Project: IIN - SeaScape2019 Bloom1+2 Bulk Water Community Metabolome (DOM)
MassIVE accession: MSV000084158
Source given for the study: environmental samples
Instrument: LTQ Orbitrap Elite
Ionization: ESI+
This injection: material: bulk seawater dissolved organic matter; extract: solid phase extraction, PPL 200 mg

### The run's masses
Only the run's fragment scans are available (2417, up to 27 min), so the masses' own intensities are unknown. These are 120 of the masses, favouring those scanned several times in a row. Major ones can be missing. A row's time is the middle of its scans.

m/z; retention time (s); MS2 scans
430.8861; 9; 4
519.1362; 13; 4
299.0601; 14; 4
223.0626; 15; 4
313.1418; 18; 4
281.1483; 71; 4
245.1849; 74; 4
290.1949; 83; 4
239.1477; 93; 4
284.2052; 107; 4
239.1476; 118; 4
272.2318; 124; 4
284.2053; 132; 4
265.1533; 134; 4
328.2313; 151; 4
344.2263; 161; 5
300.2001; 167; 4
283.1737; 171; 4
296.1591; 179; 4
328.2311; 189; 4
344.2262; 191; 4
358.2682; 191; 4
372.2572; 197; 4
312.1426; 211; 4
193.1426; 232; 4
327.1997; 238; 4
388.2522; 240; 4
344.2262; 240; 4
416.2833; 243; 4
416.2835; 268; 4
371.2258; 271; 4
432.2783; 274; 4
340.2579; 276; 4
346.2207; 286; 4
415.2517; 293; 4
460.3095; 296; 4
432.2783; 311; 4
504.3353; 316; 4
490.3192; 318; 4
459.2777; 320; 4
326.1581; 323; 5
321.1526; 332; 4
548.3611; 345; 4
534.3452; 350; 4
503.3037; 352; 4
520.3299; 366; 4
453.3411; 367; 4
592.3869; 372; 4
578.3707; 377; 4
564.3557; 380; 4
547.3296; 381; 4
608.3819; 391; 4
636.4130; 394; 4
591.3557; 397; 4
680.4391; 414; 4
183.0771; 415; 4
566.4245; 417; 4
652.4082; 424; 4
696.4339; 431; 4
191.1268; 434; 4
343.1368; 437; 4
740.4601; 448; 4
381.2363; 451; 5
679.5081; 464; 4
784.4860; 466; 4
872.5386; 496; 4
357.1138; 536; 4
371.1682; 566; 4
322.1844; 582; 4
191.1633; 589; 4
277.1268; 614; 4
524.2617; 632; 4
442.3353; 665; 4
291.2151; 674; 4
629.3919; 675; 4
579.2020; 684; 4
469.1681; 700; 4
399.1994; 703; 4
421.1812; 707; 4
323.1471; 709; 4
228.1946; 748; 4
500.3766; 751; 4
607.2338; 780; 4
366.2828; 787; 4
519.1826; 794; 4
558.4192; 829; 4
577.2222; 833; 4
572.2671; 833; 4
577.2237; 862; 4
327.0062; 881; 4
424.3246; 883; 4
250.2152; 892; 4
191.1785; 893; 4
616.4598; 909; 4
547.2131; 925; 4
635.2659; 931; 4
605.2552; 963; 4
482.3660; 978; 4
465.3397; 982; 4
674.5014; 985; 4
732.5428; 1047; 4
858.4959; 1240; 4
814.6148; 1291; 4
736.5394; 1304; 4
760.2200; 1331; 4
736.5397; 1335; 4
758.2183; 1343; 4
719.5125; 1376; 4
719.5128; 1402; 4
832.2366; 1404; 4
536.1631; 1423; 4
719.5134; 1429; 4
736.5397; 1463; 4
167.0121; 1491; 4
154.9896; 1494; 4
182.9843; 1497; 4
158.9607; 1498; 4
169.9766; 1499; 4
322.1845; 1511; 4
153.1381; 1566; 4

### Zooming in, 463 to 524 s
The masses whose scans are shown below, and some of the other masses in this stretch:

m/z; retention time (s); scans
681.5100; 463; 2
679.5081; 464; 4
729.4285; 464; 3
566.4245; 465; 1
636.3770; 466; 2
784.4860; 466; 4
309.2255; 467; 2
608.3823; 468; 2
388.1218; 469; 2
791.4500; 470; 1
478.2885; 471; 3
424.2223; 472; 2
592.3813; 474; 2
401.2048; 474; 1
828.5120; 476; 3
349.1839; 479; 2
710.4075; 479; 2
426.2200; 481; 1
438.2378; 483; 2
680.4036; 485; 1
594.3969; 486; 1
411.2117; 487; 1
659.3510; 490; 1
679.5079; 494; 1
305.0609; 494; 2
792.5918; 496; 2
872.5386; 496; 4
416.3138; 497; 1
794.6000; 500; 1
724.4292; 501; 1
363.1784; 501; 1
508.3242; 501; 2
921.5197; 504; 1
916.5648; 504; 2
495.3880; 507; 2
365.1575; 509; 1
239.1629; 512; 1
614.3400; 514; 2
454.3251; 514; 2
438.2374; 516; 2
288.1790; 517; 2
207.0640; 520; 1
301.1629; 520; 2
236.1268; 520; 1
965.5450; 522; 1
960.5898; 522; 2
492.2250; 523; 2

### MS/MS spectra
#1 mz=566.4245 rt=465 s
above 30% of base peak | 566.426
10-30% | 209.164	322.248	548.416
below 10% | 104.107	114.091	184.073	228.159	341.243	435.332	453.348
Ion C30H56N5O5+; neutral C30H55N5O5, RDBE 6; structure open.
Annotated peaks: 566.426 precursor; 548.416 C30H54N5O4+ (loss of H2O); 435.332 C24H43N4O3+; 341.243 C18H33N2O4+; 322.248 C18H32N3O2+; 228.159 C12H22NO3+; 209.164 C12H21N2O+; 114.091 C6H12NO+; 104.107 C5H14NO+

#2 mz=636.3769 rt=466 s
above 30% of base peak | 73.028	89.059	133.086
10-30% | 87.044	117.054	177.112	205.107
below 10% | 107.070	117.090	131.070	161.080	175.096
Likely formula C27H54O15 ([M+NH4]+, ion C27H58NO15+). (p = 0.98). Class: Carboxylic acids and derivatives.
Annotated peaks: 205.107 C9H17O5+; 177.112 C8H17O4+; 161.080 C7H13O4+; 133.086 C6H13O3+; 131.070 C6H11O3+; 117.054 C5H9O3+; 107.070 C4H11O3+; 89.059 C4H9O2+; 87.044 C4H7O2+; 73.028 C3H5O2+
Ranked candidates for C27H54O15 [M+NH4]+: O=C(O)CCOCCOCCOCCOCCOCCOCCOCCOCCOCCOCCOCCOCCO (16%); O=COCCOCCOCCOCCOCCOCCOCCOCCOCCOCCOCCOCCOCCO (in silico) (11%); COC(=O)COCCOCCOCCOCCOCCOCCOCCOCCOCCOCCOCCOCCO (7%); none of these (66%)

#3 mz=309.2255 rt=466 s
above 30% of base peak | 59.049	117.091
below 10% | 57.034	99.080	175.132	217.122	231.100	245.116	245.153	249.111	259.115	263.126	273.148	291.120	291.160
Likely formula C15H32O6 ([M+H]+, ion C15H33O6+). (p = 0.96). Class: Organooxygen compounds.
Annotated peaks: 175.132 C9H19O3+; 117.091 C6H13O2+; 99.080 C6H11O+; 59.049 C3H7O+; 57.034 C3H5O+

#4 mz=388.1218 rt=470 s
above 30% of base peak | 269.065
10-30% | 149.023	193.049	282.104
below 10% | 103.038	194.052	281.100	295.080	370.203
Likely formula C16H18O10 ([M+NH4]+, ion C16H22NO10+). (p = 0.95).
Annotated peaks: 295.080 C14H15O7+ (loss of C2H7NO3); 281.100 C14H17O6+; 269.065 C12H13O7+; 193.049 C10H9O4+; 149.023 C8H5O3+

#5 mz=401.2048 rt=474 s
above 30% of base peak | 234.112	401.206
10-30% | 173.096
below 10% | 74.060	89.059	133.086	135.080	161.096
Likely formula C22H28N2O5 ([M+H]+, ion C22H29N2O5+). (p = 0.87).
Annotated peaks: 401.206 precursor; 234.112 C13H16NO3+; 173.096 C12H13O+; 161.096 C11H13O+; 135.080 C9H11O+; 74.060 C3H8NO+
Ranked candidates for C22H28N2O5 [M+H]+: CC(Cc1ccc(OCC2CNC(=O)O2)cc1)NCC(O)COc1ccccc1 (in silico) (20%); none of these (80%)

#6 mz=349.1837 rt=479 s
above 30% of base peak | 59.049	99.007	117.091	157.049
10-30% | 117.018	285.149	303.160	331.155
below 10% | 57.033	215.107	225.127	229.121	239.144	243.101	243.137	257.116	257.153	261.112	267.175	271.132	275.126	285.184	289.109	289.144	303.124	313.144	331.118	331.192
Likely formula C16H28O8 ([M+H]+, ion C16H29O8+). (p = 0.90).
Annotated peaks: 261.112 C15H17O4+; 229.121 C15H17O2+; 157.049 C7H9O4+; 117.091 C6H13O2+; 117.018 C4H5O4+; 99.007 C4H3O3+; 59.049 C3H7O+; 57.033 C3H5O+

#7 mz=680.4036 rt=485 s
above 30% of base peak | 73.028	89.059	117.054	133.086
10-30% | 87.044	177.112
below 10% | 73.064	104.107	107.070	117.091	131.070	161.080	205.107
Likely formula C29H58O16 ([M+NH4]+, ion C29H62NO16+). (p = 0.90). Class: Carboxylic acids and derivatives.
Annotated peaks: 205.107 C9H17O5+; 177.112 C8H17O4+; 161.080 C7H13O4+; 133.086 C6H13O3+; 131.070 C6H11O3+; 117.054 C5H9O3+; 107.070 C4H11O3+; 89.059 C4H9O2+; 87.044 C4H7O2+; 73.028 C3H5O2+
Ranked candidates for C29H58O16 [M+NH4]+: O=COCCOCCOCCOCCOCCOCCOCCOCCOCCOCCOCCOCCOCCOCCO (in silico) (18%); O=C(O)CCOCCOCCOCCOCCOCCOCCOCCOCCOCCOCCOCCOCCOCCO (7%); COC(=O)COCCOCCOCCOCCOCCOCCOCCOCCOCCOCCOCCOCCOCCO (4%); none of these (71%)

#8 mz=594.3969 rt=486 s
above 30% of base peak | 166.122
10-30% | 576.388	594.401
The ion is C33H56NO8+. (p = 0.94).
Annotated peaks: 594.401 precursor; 576.388 C33H54NO7+ (loss of H2O); 166.122 C10H16NO+

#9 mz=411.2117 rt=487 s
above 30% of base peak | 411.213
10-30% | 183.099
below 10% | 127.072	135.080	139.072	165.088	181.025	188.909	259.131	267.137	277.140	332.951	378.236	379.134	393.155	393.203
Likely formula C21H26N6O3 ([M+H]+, ion C21H27N6O3+). (p = 0.90). Class: Benzene and substituted derivatives.
Annotated peaks: 411.213 precursor; 277.140 C12H17N6O2+; 183.099 C6H11N6O+; 165.088 C6H9N6+; 135.080 C9H11O+
Ranked candidates for C21H26N6O3 [M+H]+: CC(C)(c1ccc(O)cc1)c1ccc(OCC(O)CNc2nc(N)nc(N)n2)cc1 (in silico) (21%); none of these (79%)

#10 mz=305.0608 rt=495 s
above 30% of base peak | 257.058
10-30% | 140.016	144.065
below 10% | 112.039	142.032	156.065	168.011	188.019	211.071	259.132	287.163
The ion is C11H17N2O4S2+. (p = 0.91).
Annotated peaks: 257.058 C10H13N2O4S+ (loss of CH4S); 211.071 C9H11N2O4+ (loss of C2H6S2); 188.019 C7H10NOS2+; 168.011 C7H6NO2S+; 156.065 C7H10NO3+; 144.065 C6H10NO3+; 142.032 C6H8NOS+; 140.016 C6H6NOS+; 112.039 C5H6NO2+

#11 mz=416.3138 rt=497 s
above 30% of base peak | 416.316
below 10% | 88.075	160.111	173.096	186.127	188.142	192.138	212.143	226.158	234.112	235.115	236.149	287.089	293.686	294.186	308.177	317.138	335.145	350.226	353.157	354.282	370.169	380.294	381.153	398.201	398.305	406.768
The ion is C26H42NO3+. A better scan would help confirm this. (p = 0.94).
Annotated peaks: 416.316 precursor; 380.294 C26H38NO+ (loss of 2 H2O); 234.112 C13H16NO3+; 226.158 C16H20N+; 212.143 C15H18N+; 192.138 C12H18NO+; 188.142 C13H18N+; 186.127 C13H16N+; 173.096 C12H13O+; 160.111 C11H14N+; 88.075 C4H10NO+

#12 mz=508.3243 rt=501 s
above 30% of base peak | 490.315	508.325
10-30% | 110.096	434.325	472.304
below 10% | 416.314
The ion is C28H46NO7+. (p = 1.00).
Annotated peaks: 508.325 precursor; 490.315 C28H44NO6+ (loss of H2O); 472.304 C28H42NO5+ (loss of 2 H2O); 434.325 C26H44NO4+ (loss of C2H2O3); 110.096 C7H12N+

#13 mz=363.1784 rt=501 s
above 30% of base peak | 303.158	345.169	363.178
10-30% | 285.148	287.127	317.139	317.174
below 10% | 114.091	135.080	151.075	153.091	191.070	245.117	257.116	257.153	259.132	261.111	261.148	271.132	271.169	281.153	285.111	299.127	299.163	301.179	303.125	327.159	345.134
Likely formula C20H26O6 ([M+H]+, ion C20H27O6+). (p = 0.97).
Annotated peaks: 363.178 precursor; 345.169 C20H25O5+ (loss of H2O); 327.159 C20H23O4+ (loss of 2 H2O); 317.174 C19H25O4+ (loss of CH2O2); 303.158 C18H23O4+ (loss of C2H4O2); 301.179 C19H25O3+ (loss of CH2O3); 299.163 C19H23O3+ (loss of CH2O2 + H2O); 299.127 C18H19O4+; 287.127 C17H19O4+ (loss of C3H8O2); 285.148 C18H21O3+ (loss of C2H6O3); 285.111 C17H17O4+; 281.153 C19H21O2+; 271.169 C18H23O2+ (loss of C2H4O4); 271.132 C17H19O3+ (loss of C3H8O3); 261.148 C16H21O3+; 261.111 C15H17O4+; 259.132 C16H19O3+; 257.153 C17H21O2+; 257.116 C16H17O3+; 245.117 C15H17O3+; 191.070 C11H11O3+; 153.091 C9H13O2+; 151.075 C9H11O2+; 135.080 C9H11O+

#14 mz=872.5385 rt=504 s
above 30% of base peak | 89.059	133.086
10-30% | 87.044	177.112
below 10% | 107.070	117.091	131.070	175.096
Likely formula C38H78O20 ([M+NH4]+, ion C38H82NO20+). (p = 0.92). Class: Organooxygen compounds.
Annotated peaks: 177.112 C8H17O4+; 133.086 C6H13O3+; 131.070 C6H11O3+; 117.091 C6H13O2+; 107.070 C4H11O3+; 89.059 C4H9O2+; 87.044 C4H7O2+
Ranked candidates for C38H78O20 [M+NH4]+: OCCOCCOCCOCCOCCOCCOCCOCCOCCOCCOCCOCCOCCOCCOCCOCCOCCOCCOCCO (61%); none of these (39%)

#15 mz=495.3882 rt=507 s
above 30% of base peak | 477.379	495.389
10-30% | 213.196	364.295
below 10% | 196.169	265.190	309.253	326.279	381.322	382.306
Likely formula C27H50N4O4 ([M+H]+, ion C27H51N4O4+). (p = 0.90). Class: Lactams.
Annotated peaks: 495.389 precursor; 477.379 C27H49N4O3+ (loss of H2O); 382.306 C21H40N3O3+; 364.295 C21H38N3O2+; 326.279 C18H36N3O2+; 309.253 C18H33N2O2+; 265.190 C15H25N2O2+; 213.196 C12H25N2O+; 196.169 C12H22NO+

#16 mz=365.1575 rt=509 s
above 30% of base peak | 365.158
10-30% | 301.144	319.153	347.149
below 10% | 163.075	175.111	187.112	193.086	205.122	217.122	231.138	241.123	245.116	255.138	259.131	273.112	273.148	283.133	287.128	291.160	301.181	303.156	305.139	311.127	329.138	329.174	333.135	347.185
Likely formula C19H24O7 ([M+H]+, ion C19H25O7+).

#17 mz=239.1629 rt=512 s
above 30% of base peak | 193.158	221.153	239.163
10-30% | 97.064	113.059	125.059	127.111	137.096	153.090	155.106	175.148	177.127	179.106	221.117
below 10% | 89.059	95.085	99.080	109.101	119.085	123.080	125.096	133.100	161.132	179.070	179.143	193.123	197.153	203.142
The ion is C14H23O3+. (p = 1.00).
Annotated peaks: 239.163 precursor; 221.153 C14H21O2+ (loss of H2O); 203.142 C14H19O+ (loss of 2 H2O); 197.153 C12H21O2+ (loss of C2H2O); 193.158 C13H21O+ (loss of CH2O2); 179.143 C12H19O+ (loss of C2H4O2); 179.106 C11H15O2+ (loss of C3H8O); 177.127 C12H17O+ (loss of C2H6O2); 175.148 C13H19+ (loss of CH2O2 + H2O); 161.132 C12H17+ (loss of C2H6O3); 155.106 C9H15O2+ (loss of C5H8O); 153.090 C9H13O2+ (loss of C5H10O); 137.096 C9H13O+; 133.100 C10H13+; 127.111 C8H15O+; 125.096 C8H13O+; 125.059 C7H9O2+; 123.080 C8H11O+; 119.085 C9H11+; 113.059 C6H9O2+; 109.101 C8H13+; 99.080 C6H11O+; 97.064 C6H9O+; 95.085 C7H11+

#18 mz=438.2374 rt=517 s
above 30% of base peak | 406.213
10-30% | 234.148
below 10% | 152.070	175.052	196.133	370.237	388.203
Low-mass fragments fit 152.070 C8H10NO2+. Tentative formulas, best first: C23H37NO5P+, score 0.09.

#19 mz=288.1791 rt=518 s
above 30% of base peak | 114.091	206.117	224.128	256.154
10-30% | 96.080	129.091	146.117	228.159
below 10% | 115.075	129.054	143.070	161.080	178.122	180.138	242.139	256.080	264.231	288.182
Likely formula C14H25NO5 ([M+H]+, ion C14H26NO5+). (p = 1.00). Class: Fatty Acyls.
Annotated peaks: 288.182 precursor; 256.154 C13H22NO4+ (loss of CH4O); 228.159 C12H22NO3+ (loss of C2H4O2); 224.128 C12H18NO3+; 206.117 C12H16NO2+; 180.138 C11H18NO+; 161.080 C7H13O4+; 146.117 C7H16NO2+; 143.070 C7H11O3+; 129.091 C7H13O2+; 129.054 C6H9O3+; 115.075 C6H11O2+; 114.091 C6H12NO+; 96.080 C6H10N+
Ranked candidates for C14H25NO5 [M+H]+: COC(=O)CCCCCNC(=O)CCCCCC(=O)O (in silico) (10%); COC(=O)CCCCCNC(=O)CCCCC(=O)OC (in silico) (5%); none of these (85%)

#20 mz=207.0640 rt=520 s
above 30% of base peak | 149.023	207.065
The ion is C11H11O4+. (p = 0.99). Class: Benzene and substituted derivatives.
Annotated peaks: 207.065 precursor; 149.023 C8H5O3+ (loss of C3H6O)

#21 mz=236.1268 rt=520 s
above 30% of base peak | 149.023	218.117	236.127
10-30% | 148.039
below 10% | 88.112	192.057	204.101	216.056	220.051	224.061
Likely formula C13H17NO3 ([M+H]+, ion C13H18NO3+). (p = 0.98). Class: Benzene and substituted derivatives.
Annotated peaks: 236.127 precursor; 218.117 C13H16NO2+ (loss of H2O); 149.023 C8H5O3+ (loss of C5H13N); 148.039 C8H6NO2+ (loss of C5H12O); 88.112 C5H14N+
Ranked candidates for C13H17NO3 [M+H]+: 2-(2-methylbutylcarbamoyl)benzoic acid, CCC(C)CNC(=O)c1ccccc1C(=O)O (20%); 2-(3-methylbutylcarbamoyl)benzoic acid, CC(C)CCNC(=O)c1ccccc1C(=O)O (5%); none of these (75%)

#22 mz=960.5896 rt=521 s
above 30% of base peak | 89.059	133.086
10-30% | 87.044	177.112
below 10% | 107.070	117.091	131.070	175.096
Likely OCCOCCOCCOCCOCCOCCOCCOCCOCCOCCOCCOCCOCCOCCOCCOCCOCCOCCOCCOCCOCCO (C42H86O22, [M+NH4]+). (p = 0.77). Class: Organooxygen compounds.
Annotated peaks: 177.112 C8H17O4+; 133.086 C6H13O3+; 131.070 C6H11O3+; 117.091 C6H13O2+; 107.070 C4H11O3+; 89.059 C4H9O2+; 87.044 C4H7O2+
Ranked candidates for C42H86O22 [M+NH4]+: OCCOCCOCCOCCOCCOCCOCCOCCOCCOCCOCCOCCOCCOCCOCCOCCOCCOCCOCCOCCOCCO (77%); none of these (23%)

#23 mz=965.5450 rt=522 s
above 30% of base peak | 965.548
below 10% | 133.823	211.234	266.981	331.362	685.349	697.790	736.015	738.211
Appears at about the same time as scan 22, and the two masses fit one molecule, C42H86O22, as [M+NH4]+ there and [M+Na]+ here. So this ion is probably C42H86NaO22+.

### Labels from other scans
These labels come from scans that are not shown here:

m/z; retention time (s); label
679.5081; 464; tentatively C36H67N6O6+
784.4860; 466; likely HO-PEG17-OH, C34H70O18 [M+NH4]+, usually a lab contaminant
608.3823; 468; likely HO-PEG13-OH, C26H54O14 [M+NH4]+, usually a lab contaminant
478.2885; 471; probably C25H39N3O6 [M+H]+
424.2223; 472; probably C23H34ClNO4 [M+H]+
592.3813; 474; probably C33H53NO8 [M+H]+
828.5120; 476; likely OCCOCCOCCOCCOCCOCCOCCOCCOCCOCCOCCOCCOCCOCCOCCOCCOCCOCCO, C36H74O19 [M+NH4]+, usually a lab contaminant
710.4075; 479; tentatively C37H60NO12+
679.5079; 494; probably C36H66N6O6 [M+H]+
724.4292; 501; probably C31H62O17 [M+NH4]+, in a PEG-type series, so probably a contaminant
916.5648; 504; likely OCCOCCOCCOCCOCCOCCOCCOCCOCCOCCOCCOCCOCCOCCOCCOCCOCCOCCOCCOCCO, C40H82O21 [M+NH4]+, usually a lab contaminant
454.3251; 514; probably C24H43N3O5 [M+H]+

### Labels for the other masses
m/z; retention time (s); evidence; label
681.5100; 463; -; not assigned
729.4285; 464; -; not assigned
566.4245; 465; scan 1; C30H56N5O5+
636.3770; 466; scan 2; probably C27H54O15 [M+NH4]+, in a PEG-type series, so probably a contaminant
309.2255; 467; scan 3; probably C15H32O6 [M+H]+
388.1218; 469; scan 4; probably C16H18O10 [M+NH4]+
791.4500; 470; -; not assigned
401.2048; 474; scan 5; probably C22H28N2O5 [M+H]+
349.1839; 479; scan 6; probably C16H28O8 [M+H]+
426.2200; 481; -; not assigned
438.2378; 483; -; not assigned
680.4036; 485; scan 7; probably C29H58O16 [M+NH4]+, in a PEG-type series, so probably a contaminant
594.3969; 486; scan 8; C33H56NO8+
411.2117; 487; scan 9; probably C21H26N6O3 [M+H]+
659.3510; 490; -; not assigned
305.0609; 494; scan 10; C11H17N2O4S2+
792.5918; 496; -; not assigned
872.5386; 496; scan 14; probably C38H78O20 [M+NH4]+, in a PEG-type series, so probably a contaminant
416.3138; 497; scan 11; probably C26H42NO3+
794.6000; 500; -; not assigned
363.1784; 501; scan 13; probably C20H26O6 [M+H]+
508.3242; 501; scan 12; C28H46NO7+
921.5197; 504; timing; probably [M+Na]+ of the molecule that gives 916.5648 (C40H82O21), usually a lab contaminant
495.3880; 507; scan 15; probably C27H50N4O4 [M+H]+
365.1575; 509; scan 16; probably C19H24O7 [M+H]+
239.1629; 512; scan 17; C14H23O3+
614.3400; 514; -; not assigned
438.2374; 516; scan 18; not assigned
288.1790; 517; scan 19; probably C14H25NO5 [M+H]+
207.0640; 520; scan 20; C11H11O4+
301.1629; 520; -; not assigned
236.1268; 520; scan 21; probably C13H17NO3 [M+H]+
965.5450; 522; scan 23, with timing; probably [M+Na]+ of the molecule that gives 960.5898 (C42H86O22), usually a lab contaminant
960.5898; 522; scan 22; likely OCCOCCOCCOCCOCCOCCOCCOCCOCCOCCOCCOCCOCCOCCOCCOCCOCCOCCOCCOCCOCCO, C42H86O22 [M+NH4]+, usually a lab contaminant
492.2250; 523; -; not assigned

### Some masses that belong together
- At 504 s, 2 masses probably come from one molecule, likely OCCOCCOCCOCCOCCOCCOCCOCCOCCOCCOCCOCCOCCOCCOCCOCCOCCOCCOCCOCCO (C40H82O21), usually a lab contaminant: 916.5648 [M+NH4]+ and 921.5197 [M+Na]+.
- At 522 s, 2 masses probably come from one molecule, likely OCCOCCOCCOCCOCCOCCOCCOCCOCCOCCOCCOCCOCCOCCOCCOCCOCCOCCOCCOCCOCCO (C42H86O22), usually a lab contaminant: 960.5898 [M+NH4]+ and 965.5450 [M+Na]+.